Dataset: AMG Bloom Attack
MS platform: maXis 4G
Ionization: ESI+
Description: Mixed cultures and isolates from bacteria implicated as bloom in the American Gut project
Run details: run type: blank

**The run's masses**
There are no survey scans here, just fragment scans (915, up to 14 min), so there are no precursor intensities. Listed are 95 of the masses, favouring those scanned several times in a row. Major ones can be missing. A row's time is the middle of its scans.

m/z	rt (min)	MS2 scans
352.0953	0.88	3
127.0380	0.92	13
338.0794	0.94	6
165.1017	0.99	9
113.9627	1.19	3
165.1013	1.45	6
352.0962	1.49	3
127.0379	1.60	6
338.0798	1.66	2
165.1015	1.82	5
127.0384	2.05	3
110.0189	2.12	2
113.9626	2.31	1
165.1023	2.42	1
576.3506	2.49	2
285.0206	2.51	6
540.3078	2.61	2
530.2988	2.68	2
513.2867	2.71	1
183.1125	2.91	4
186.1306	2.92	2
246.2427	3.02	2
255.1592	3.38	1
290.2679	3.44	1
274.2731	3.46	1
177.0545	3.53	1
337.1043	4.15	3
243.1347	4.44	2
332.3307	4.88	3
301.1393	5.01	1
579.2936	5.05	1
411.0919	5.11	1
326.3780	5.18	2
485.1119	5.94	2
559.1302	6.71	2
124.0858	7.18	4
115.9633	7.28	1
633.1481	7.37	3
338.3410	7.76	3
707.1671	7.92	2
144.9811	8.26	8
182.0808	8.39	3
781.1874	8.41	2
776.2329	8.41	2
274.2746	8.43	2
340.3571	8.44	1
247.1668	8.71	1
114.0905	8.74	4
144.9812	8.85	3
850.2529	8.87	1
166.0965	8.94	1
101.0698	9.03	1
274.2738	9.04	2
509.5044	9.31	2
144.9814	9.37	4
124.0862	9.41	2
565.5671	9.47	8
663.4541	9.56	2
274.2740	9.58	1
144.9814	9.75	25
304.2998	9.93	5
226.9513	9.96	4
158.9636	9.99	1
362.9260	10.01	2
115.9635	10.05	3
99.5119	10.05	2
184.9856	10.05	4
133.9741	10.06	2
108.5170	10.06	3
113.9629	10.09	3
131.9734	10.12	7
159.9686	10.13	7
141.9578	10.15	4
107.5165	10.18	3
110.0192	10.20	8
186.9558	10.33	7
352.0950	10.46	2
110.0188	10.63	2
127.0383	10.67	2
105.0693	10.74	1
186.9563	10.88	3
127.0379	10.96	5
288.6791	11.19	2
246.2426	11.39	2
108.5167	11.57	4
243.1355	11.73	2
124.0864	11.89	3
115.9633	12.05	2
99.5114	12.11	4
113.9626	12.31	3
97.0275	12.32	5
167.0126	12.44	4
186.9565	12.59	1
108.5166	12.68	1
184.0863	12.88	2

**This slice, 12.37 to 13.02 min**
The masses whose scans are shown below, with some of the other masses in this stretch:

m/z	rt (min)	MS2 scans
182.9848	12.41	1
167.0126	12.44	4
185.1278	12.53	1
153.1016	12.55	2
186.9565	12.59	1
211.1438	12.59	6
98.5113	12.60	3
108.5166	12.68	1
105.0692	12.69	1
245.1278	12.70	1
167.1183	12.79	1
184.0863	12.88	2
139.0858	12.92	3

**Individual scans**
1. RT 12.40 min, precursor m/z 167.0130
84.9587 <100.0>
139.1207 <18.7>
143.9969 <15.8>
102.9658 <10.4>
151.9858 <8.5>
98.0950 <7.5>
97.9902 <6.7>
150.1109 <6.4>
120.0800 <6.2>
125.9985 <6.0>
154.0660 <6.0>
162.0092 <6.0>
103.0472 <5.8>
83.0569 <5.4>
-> Likely calcium adduct ion: CaC5H7N2O2+. A better scan would help confirm this. Confidence 0.86.

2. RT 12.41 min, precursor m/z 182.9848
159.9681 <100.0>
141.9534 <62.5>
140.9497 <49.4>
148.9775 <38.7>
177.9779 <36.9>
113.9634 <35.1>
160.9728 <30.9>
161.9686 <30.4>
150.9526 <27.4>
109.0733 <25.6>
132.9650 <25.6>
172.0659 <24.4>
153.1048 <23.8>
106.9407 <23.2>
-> Likely inorganic or metal-containing ion. A better scan would help confirm this. Confidence 0.78.

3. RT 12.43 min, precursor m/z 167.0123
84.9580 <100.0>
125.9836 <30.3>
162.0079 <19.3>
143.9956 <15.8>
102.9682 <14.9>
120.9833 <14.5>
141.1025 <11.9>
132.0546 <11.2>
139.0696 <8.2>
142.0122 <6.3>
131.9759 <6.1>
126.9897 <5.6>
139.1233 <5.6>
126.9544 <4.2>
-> Likely inorganic or metal-containing ion. Confidence 0.80.

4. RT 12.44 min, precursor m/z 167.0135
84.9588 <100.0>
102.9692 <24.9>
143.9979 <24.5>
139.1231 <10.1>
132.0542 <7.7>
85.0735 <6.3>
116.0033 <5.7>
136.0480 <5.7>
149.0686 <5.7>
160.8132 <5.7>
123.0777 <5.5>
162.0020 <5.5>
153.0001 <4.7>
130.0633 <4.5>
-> Likely inorganic or metal-containing ion. Confidence 0.80.

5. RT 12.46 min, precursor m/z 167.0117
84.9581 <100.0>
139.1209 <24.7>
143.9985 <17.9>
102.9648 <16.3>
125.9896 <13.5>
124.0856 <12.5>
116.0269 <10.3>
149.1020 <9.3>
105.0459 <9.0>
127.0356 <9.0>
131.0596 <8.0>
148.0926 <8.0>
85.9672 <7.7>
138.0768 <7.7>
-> Likely inorganic or metal-containing ion. A better scan would help confirm this. Confidence 0.76.

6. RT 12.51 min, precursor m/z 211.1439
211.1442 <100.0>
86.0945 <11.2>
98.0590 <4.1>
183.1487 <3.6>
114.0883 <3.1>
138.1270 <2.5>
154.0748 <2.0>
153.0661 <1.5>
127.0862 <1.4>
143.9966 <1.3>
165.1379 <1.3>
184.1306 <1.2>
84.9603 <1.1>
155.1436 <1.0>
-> Mass differences fit CO to 183.1487, CH2O2 to 165.1379. Fragment formulas: 183.1487 C10H19N2O+, 153.0661 C7H9N2O2+, 138.1270 C9H16N+, 98.0590 C5H8NO+. The ion is C11H19N2O2+.

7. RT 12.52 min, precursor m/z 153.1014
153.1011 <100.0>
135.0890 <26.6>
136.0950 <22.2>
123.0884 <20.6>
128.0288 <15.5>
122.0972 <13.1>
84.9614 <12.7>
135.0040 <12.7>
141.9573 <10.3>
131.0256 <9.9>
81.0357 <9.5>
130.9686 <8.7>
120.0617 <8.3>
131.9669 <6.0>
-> The ion is C8H13N2O+. A better scan would help confirm this.

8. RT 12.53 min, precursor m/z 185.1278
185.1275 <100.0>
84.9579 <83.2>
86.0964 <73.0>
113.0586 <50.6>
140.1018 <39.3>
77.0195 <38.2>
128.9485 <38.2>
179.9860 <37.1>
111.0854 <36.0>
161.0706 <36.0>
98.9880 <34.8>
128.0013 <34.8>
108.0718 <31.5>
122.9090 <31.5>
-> By mass alone: 86.0964 C5H12N+. No confident formula. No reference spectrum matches.

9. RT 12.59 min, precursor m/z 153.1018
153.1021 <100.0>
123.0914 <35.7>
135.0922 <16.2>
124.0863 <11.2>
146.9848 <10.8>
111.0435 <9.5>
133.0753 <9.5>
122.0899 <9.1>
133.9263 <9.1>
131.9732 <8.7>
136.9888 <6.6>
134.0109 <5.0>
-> Mass differences fit CH2O to 123.0914. Fragments: 135.0922 C8H11N2+, 123.0914 C7H11N2+. Likely formula C8H12N2O ([M+H]+, ion C8H13N2O+).

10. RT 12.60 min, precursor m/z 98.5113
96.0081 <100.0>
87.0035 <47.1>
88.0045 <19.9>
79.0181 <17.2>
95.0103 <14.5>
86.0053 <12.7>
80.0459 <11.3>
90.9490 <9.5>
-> No confident formula. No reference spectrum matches.

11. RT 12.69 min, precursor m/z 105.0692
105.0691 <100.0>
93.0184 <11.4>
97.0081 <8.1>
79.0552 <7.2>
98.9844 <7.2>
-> The ion is C8H9+. A better scan would help confirm this.

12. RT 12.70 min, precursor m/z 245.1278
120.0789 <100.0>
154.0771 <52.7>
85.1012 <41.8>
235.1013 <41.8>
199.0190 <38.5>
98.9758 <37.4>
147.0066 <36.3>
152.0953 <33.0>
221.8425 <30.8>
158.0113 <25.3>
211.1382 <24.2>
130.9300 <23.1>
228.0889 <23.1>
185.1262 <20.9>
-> Mass differences fit H2S to 211.1382. By mass alone: 85.1012 C6H13+. Tentative formulas, best first: C14H17N2O2+, score 0.39. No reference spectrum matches.

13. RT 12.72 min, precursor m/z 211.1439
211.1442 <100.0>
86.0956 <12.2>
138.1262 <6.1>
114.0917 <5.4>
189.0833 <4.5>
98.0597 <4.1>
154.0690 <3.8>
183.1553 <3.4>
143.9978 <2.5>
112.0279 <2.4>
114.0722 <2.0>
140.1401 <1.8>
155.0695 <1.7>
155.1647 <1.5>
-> Assigned ions: 138.1262 C9H16N+, 86.0956 C5H12N+. [M+H]+ of C11H18N2O2; a weak lead is Cyclo(proline-leucine), CC(C)CC1NC(=O)C2CCCN2C1=O or something close to it. Confidence 0.57. Likely class: Carboxylic acids and derivatives.

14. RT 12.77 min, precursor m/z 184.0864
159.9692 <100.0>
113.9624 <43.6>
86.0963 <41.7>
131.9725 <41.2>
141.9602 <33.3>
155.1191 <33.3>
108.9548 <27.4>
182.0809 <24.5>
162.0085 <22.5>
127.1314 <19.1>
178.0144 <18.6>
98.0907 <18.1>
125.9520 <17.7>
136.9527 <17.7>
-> Likely inorganic or metal-containing ion. A better scan would help confirm this. Confidence 0.78.

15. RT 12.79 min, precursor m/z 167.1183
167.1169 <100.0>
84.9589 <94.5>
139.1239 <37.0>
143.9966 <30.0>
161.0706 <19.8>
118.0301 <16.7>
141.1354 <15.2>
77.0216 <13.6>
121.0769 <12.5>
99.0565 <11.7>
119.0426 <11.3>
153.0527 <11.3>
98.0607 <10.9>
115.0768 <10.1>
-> Mass differences fit CO to 139.1239, C2H6O to 121.0769, C5H8 to 99.0565. Ion formula probably C9H15N2O+. A better scan would help confirm this. Much of the strong signal is not assigned to this ion.

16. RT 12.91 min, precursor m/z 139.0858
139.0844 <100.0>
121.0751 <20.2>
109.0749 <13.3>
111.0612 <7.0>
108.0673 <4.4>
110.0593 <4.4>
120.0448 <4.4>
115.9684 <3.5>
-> Mass differences fit H2O to 121.0751, CH2O to 109.0749. No confident formula. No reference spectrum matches.

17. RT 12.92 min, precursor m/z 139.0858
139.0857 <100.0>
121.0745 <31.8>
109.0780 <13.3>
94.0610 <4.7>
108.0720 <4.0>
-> Mass differences fit H2O to 121.0745. Likely formula C7H10N2O ([M+H]+, ion C7H11N2O+). A better scan would help confirm this. Confidence 0.81.
Structure candidates for C7H10N2O [M+H]+, most likely first:
5% 2-(6-methylpyrazin-2-yl)ethanol, Cc1cncc(CCO)n1
4% (5-cyclopropyl-1H-imidazol-2-yl)methanol, OCc1ncc(C2CC2)[nH]1
3% 3-(1H-imidazol-2-yl)but-3-en-1-ol, C=C(CCO)c1ncc[nH]1
3% 2-(2-methylidene-1H-pyrazin-3-yl)ethanol, C=C1NC=CN=C1CCO
3% 3-(2-methyl-1H-imidazol-5-yl)prop-2-en-1-ol, Cc1ncc(C=CCO)[nH]1
82% something else

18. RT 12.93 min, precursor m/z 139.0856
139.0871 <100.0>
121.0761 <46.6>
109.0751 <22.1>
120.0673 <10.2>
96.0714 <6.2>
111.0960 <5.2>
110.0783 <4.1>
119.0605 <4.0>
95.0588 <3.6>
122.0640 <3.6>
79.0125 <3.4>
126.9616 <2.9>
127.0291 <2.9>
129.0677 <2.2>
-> Mass differences fit CH2O to 109.0751. Fragments: 121.0761 C7H9N2+, 109.0751 C6H9N2+, 95.0588 C5H7N2+. Ion formula probably C7H11N2O+. Confidence 0.73.

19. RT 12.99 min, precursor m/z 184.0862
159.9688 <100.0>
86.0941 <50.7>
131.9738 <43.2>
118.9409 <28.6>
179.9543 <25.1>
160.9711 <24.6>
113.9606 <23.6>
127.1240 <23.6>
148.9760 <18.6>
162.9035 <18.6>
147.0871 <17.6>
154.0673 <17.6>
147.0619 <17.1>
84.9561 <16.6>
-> Likely inorganic or metal-containing ion. A better scan would help confirm this. Confidence 0.78.

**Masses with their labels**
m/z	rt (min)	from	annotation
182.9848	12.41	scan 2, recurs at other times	probably an inorganic or metal-containing ion (perhaps background, or a peak's tail)
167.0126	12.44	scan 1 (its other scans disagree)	probably a calcium adduct ion
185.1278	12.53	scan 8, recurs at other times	unlabelled (perhaps background, or a peak's tail)
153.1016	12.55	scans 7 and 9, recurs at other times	probably C8H12N2O [M+H]+ (perhaps background, or a peak's tail)
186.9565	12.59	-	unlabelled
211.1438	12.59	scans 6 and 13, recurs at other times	tentatively Cyclo(proline-leucine) or an isomer, C11H18N2O2 [M+H]+ (perhaps background, or a peak's tail)
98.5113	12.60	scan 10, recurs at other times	unlabelled (perhaps background, or a peak's tail)
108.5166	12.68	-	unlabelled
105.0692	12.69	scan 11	probably C8H9+
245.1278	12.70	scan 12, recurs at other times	unlabelled (perhaps background, or a peak's tail)
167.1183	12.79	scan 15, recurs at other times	tentatively C9H15N2O+ (the spectrum may be mixed) (perhaps background, or a peak's tail)
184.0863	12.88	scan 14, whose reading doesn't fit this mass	unlabelled
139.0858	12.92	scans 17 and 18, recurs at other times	probably C7H10N2O [M+H]+ (perhaps background, or a peak's tail)